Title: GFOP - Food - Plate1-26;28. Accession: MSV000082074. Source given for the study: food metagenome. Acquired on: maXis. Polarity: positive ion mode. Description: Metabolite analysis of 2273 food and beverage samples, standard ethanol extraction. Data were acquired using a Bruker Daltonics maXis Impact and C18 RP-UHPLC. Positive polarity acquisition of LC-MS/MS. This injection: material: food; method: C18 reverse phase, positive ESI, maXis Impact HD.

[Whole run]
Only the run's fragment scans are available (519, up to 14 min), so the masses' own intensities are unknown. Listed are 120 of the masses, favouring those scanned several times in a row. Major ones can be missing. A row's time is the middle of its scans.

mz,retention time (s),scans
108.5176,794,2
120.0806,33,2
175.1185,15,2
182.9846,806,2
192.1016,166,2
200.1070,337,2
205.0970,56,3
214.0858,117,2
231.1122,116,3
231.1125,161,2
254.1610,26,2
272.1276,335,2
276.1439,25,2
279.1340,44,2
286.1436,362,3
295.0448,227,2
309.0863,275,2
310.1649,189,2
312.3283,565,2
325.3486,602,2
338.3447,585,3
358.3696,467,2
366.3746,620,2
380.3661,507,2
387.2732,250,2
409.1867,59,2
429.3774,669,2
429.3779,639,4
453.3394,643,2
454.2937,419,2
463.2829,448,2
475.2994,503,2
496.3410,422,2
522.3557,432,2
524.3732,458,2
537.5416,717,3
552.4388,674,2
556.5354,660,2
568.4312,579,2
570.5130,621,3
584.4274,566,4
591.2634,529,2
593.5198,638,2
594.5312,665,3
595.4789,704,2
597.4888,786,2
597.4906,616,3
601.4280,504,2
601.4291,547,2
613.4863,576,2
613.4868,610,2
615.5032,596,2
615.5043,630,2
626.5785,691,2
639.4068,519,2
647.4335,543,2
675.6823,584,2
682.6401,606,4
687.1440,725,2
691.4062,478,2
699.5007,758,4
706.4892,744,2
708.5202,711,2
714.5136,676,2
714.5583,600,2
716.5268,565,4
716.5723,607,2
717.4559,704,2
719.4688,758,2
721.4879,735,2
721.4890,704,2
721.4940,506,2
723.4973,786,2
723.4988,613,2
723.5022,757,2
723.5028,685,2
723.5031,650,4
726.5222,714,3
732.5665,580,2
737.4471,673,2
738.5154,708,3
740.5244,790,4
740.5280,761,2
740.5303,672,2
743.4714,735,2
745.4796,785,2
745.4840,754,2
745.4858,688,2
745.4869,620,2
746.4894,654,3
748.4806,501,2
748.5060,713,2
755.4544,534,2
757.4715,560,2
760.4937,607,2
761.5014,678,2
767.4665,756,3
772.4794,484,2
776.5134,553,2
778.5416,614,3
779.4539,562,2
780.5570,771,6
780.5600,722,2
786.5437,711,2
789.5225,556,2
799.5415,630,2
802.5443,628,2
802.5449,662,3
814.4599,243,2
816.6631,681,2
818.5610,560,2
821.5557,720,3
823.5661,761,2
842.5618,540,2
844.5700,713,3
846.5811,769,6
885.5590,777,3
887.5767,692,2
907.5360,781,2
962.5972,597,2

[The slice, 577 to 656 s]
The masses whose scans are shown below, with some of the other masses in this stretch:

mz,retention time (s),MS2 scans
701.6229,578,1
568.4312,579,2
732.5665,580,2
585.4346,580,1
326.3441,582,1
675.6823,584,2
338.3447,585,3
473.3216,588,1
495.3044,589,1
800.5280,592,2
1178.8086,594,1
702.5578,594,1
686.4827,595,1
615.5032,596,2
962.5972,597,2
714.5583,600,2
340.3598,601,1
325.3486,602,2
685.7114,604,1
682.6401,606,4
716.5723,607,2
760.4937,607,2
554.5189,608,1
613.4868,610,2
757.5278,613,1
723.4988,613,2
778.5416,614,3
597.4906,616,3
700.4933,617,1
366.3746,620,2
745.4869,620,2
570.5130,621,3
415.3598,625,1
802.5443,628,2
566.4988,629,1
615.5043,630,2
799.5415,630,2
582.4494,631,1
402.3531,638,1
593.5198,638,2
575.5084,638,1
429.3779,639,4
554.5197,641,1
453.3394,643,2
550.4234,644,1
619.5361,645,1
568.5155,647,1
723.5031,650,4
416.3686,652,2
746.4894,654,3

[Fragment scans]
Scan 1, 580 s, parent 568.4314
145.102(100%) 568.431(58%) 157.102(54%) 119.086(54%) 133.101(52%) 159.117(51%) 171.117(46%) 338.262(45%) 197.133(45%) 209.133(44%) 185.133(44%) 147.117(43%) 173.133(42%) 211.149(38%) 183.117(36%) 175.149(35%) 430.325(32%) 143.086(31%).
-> Low-mass fragments fit 173.133 C13H17+, 171.117 C13H15+, 159.117 C12H15+, 157.102 C12H13+, 147.117 C11H15+, 145.102 C11H13+, 143.086 C11H11+, 133.101 C10H13+, 119.086 C9H11+. Ranked ion formulas (unconfirmed): C31H58N3O6+ 0.20. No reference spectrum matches. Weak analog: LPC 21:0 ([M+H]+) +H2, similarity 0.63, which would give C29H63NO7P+.

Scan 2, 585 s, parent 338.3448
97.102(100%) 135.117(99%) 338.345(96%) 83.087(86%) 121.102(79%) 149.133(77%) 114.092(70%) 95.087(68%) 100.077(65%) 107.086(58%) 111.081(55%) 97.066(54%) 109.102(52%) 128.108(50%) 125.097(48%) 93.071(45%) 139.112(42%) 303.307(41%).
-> Losses from the precursor: H2O + NH3 to 303.307. Low-mass fragments fit 139.112 C9H15O+, 135.117 C10H15+, 128.108 C7H14NO+, 125.097 C8H13O+, 121.102 C9H13+, 114.092 C6H12NO+, 111.081 C7H11O+, 109.102 C8H13+, 107.086 C8H11+, 100.077 C5H10NO+, 97.066 C6H9O+, 93.071 C7H9+. Formula: undetermined. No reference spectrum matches.

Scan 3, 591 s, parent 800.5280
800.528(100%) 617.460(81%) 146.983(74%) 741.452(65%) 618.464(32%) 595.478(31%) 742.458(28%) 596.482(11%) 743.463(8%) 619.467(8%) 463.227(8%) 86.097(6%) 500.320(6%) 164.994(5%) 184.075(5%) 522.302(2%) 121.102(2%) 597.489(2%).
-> Losses from the precursor: C3H9N to 741.452. Low-mass fragments fit 86.097 C5H12N+. Formula: undetermined. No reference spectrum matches.

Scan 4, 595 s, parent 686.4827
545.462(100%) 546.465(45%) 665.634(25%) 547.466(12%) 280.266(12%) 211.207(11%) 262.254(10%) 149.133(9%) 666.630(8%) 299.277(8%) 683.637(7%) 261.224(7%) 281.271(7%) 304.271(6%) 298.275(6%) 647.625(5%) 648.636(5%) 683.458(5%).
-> Losses from the precursor: C2H8NO4P to 545.462. Low-mass fragments fit 149.133 C11H17+. Formula: undetermined. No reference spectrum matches.

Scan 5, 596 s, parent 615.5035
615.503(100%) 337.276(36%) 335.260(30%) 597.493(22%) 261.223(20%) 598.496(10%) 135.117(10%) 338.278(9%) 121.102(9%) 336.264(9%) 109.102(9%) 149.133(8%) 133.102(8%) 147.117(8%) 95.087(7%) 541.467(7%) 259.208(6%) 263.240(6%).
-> Ion formula C39H67O5+; adduct and structure open. Class: Glycerolipids.
Peak assignments: m/z 109.102 C8H13+; m/z 121.102 C9H13+; m/z 133.102 C10H13+; m/z 135.117 C10H15+; m/z 147.117 C11H15+; m/z 149.133 C11H17+; m/z 261.223 C18H29O+; m/z 335.260 C21H35O3+; m/z 615.503 C39H67O5+ (precursor)

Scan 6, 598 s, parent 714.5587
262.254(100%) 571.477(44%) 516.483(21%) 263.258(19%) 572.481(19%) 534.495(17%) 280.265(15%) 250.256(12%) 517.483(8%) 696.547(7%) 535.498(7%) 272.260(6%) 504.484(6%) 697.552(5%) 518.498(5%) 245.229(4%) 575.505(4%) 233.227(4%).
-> Tentatively the lipid HexCer 34:2;O3 (C40H75NO9, [M+H]+).
Peak assignments: m/z 262.254 C18H32N+; m/z 272.260 C16H34NO2+; m/z 280.265 C18H34NO+; m/z 517.483 C31H65O5+ (C9H11NO4 lost); m/z 575.505 C37H67O4+ (C3H9NO5 lost)

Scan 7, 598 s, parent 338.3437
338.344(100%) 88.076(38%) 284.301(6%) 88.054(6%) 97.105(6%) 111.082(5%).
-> Low-mass fragments fit 88.076 C4H10NO+. Ranked ion formulas (unconfirmed): C22H44NO+ 0.13. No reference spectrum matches.

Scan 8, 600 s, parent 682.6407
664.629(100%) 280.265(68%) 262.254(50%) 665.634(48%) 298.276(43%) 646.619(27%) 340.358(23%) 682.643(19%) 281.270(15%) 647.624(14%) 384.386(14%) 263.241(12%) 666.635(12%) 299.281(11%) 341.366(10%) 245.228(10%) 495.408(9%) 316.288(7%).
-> Losses from the precursor: H2O to 664.629, 2 H2O to 646.619. Formula: undetermined. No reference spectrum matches.

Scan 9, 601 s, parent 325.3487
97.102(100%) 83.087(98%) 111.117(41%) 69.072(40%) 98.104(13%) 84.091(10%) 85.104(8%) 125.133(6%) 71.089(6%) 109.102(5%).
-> Low-mass fragments fit 125.133 C9H17+, 111.117 C8H15+, 109.102 C8H13+, 97.102 C7H13+. Formula: undetermined. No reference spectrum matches.

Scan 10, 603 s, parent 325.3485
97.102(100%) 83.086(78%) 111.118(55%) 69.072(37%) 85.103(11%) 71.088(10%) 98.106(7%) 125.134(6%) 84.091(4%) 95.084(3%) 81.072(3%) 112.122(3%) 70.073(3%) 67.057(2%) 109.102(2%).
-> Ranked ion formulas (unconfirmed): C22H45O+ 0.57. The first would be C22H44O as [M+H]+. Assuming C22H45O+: assigned product ions: 111.118 C8H15+, 97.102 C7H13+, 83.086 C6H11+. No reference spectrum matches.

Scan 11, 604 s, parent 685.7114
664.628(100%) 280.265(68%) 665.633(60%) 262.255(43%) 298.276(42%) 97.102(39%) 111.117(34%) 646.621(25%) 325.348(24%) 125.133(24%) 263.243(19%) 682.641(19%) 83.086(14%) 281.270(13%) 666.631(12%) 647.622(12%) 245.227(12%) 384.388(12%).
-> Low-mass fragments fit 125.133 C9H17+, 111.117 C8H15+, 97.102 C7H13+, 83.086 C6H11+. Formula: undetermined. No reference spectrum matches.

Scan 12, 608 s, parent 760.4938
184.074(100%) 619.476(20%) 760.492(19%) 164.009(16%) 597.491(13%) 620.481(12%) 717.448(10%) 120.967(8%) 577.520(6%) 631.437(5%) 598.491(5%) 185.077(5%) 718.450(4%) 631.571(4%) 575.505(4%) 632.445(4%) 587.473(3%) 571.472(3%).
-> Best ion formula, uncertain: C41H72NNaO8P+. This ion alone may not settle the call.
Peak assignments: m/z 164.009 C2H8NNaO4P+; m/z 597.491 C39H65O4+ (C2H7NNaO4P lost); m/z 717.448 C39H67NaO8P+ (C2H5N lost); m/z 760.492 C41H72NNaO8P+ (precursor)

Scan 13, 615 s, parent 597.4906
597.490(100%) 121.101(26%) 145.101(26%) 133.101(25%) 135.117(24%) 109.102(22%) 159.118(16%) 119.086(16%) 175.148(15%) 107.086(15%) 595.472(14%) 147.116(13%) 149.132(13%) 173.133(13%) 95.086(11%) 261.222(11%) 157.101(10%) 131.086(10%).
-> Best ion formula, uncertain: C39H65O4+.
Peak assignments: m/z 95.086 C7H11+; m/z 107.086 C8H11+; m/z 109.102 C8H13+; m/z 119.086 C9H11+; m/z 121.101 C9H13+; m/z 131.086 C10H11+; m/z 133.101 C10H13+; m/z 135.117 C10H15+; m/z 145.101 C11H13+; m/z 147.116 C11H15+; m/z 149.132 C11H17+; m/z 157.101 C12H13+; m/z 159.118 C12H15+; m/z 173.133 C13H17+; m/z 175.148 C13H19+; m/z 261.222 C18H29O+; m/z 597.490 C39H65O4+ (precursor)

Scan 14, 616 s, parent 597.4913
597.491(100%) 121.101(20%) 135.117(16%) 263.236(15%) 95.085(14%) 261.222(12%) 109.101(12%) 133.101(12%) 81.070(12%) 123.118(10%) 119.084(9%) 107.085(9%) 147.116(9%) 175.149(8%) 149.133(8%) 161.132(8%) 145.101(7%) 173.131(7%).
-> C39H65O4+; most likely C39H66O5 as [M+H-H2O]+. No structure assigned. Class: Glycerolipids.
Peak assignments: m/z 81.070 C6H9+; m/z 95.085 C7H11+; m/z 107.085 C8H11+; m/z 109.101 C8H13+; m/z 119.084 C9H11+; m/z 121.101 C9H13+; m/z 123.118 C9H15+; m/z 133.101 C10H13+; m/z 135.117 C10H15+; m/z 145.101 C11H13+; m/z 147.116 C11H15+; m/z 149.133 C11H17+; m/z 161.132 C12H17+; m/z 173.131 C13H17+; m/z 175.149 C13H19+; m/z 261.222 C18H29O+; m/z 263.236 C18H31O+; m/z 597.491 C39H65O4+ (precursor)

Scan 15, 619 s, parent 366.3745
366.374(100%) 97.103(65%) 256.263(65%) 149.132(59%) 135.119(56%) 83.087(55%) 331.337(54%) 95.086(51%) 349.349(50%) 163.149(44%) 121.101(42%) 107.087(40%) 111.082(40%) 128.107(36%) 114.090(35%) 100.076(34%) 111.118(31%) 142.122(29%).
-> Ion formula C24H48NO+; adduct and structure open. Class: Fatty Acyls.
Peak assignments: m/z 95.086 C7H11+; m/z 100.076 C5H10NO+; m/z 107.087 C8H11+; m/z 114.090 C6H12NO+; m/z 121.101 C9H13+; m/z 128.107 C7H14NO+; m/z 142.122 C8H16NO+; m/z 149.132 C11H17+; m/z 163.149 C12H19+; m/z 256.263 C16H34NO+ (C8H14 lost); m/z 331.337 C24H43+ (H2O + NH3 lost); m/z 366.374 C24H48NO+ (precursor)

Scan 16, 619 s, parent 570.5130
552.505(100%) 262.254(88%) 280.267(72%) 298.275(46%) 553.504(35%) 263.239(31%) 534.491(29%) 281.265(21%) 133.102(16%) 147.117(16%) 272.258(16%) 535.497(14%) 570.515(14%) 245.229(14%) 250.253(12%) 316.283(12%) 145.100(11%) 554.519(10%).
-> Ion formula C34H68NO5+; adduct and structure open.
Peak assignments: m/z 133.102 C10H13+; m/z 145.100 C11H13+; m/z 147.117 C11H15+; m/z 250.253 C17H32N+; m/z 262.254 C18H32N+; m/z 272.258 C16H34NO2+; m/z 298.275 C18H36NO2+; m/z 316.283 C18H38NO3+; m/z 534.491 C34H64NO3+ (2 H2O lost); m/z 570.515 C34H68NO5+ (precursor)

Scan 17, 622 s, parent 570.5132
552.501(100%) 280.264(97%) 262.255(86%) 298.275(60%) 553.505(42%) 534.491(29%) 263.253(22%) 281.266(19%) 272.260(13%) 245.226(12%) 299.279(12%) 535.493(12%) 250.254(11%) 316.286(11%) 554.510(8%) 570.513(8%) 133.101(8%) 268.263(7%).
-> C34H68NO5+; most likely C34H67NO5 as [M+H]+. No structure assigned.
Peak assignments: m/z 133.101 C10H13+; m/z 245.226 C18H29+; m/z 250.254 C17H32N+; m/z 262.255 C18H32N+; m/z 268.263 C17H34NO+; m/z 272.260 C16H34NO2+; m/z 280.264 C18H34NO+; m/z 298.275 C18H36NO2+; m/z 316.286 C18H38NO3+; m/z 534.491 C34H64NO3+ (2 H2O lost); m/z 552.501 C34H66NO4+ (H2O lost); m/z 570.513 C34H68NO5+ (precursor)

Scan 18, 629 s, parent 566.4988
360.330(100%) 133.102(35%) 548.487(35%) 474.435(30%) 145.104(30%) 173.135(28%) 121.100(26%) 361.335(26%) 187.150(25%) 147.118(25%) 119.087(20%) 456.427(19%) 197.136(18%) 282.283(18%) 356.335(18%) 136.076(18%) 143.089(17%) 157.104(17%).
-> Losses from the precursor: H2O to 548.487. Low-mass fragments fit 136.076 C8H10NO+, 133.102 C10H13+. Often a marker: 136.076 (tyrosine immonium); isomers are possible. Formula: undetermined. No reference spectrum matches.

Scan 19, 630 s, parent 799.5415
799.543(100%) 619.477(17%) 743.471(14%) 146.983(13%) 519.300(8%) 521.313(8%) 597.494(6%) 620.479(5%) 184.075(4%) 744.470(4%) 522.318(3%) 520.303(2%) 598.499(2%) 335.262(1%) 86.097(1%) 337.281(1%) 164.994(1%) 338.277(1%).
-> Losses from the precursor: C6H12O6 to 619.477. Low-mass fragments fit 86.097 C5H12N+. Formula: undetermined. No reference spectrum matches.

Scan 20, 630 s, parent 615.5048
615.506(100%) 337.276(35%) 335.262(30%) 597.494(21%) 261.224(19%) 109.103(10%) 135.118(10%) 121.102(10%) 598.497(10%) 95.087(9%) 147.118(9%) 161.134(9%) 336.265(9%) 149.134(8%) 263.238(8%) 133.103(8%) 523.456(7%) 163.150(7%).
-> Losses from the precursor: H2O to 597.494. Low-mass fragments fit 121.102 C9H13+. Formula: undetermined. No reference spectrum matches.

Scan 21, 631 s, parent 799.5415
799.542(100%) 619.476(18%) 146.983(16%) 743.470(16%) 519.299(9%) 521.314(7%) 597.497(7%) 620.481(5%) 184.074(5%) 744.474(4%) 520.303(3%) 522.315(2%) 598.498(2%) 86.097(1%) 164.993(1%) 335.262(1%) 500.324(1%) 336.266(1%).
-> Losses from the precursor: C6H12O6 to 619.476. Low-mass fragments fit 86.097 C5H12N+. Formula: undetermined. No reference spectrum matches.

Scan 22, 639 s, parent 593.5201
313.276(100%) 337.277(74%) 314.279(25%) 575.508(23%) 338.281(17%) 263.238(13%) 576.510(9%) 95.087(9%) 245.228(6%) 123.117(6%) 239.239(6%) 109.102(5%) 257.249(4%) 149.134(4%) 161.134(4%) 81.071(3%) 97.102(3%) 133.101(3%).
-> Losses from the precursor: H2O to 575.508. Low-mass fragments fit 123.117 C9H15+, 109.102 C8H13+. Formula: undetermined. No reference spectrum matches.

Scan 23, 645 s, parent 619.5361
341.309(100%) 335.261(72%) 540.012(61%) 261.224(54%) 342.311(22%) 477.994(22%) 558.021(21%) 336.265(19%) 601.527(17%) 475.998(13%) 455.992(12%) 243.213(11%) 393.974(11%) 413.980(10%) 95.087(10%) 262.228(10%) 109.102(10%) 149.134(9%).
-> Losses from the precursor: H2O to 601.527. Low-mass fragments fit 109.102 C8H13+, 95.087 C7H11+. Formula: undetermined. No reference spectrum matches.

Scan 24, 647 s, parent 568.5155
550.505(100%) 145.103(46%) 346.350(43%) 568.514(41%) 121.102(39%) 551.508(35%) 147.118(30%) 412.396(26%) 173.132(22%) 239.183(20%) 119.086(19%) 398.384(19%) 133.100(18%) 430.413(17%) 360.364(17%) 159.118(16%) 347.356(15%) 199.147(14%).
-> Losses from the precursor: H2O to 550.505. Low-mass fragments fit 173.132 C13H17+, 159.118 C12H15+, 119.086 C9H11+. Formula: undetermined. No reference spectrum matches.

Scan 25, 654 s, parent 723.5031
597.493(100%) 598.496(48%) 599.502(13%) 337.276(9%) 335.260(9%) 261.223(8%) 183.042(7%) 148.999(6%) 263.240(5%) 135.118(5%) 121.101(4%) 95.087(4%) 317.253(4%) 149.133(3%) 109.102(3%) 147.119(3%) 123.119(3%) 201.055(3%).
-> C41H72O8P+; most likely C41H71O8P as [M+H]+. No structure assigned.

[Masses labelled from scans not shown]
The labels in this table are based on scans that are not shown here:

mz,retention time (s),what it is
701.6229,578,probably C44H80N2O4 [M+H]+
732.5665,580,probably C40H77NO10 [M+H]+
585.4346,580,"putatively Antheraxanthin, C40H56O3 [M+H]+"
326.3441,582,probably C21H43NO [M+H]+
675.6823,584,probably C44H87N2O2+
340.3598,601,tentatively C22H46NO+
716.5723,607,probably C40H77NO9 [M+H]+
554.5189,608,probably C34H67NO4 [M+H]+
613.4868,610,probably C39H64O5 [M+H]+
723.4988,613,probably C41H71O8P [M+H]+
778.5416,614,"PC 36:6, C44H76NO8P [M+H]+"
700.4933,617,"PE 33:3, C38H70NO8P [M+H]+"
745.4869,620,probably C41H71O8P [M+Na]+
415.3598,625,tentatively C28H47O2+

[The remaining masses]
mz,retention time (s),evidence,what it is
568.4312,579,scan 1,unknown
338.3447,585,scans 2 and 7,unknown
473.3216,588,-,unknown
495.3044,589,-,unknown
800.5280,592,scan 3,unknown
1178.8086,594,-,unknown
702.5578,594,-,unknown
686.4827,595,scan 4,unknown
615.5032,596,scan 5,C39H67O5+
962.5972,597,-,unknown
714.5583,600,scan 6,"tentatively HexCer 34:2;O3, C40H75NO9 [M+H]+"
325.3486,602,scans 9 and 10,unknown
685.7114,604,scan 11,unknown
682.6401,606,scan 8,unknown
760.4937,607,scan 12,tentatively C41H72NNaO8P+
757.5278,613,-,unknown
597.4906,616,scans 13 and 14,probably C39H66O5 [M+H-H2O]+
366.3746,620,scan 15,C24H48NO+
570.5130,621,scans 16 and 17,probably C34H67NO5 [M+H]+
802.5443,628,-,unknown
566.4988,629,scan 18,unknown
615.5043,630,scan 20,unknown
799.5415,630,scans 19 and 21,unknown
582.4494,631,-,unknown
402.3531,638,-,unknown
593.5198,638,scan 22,unknown
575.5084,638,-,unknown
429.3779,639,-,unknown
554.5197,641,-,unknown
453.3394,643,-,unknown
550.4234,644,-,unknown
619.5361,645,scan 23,unknown
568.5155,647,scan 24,unknown
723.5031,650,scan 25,probably C41H71O8P [M+H]+
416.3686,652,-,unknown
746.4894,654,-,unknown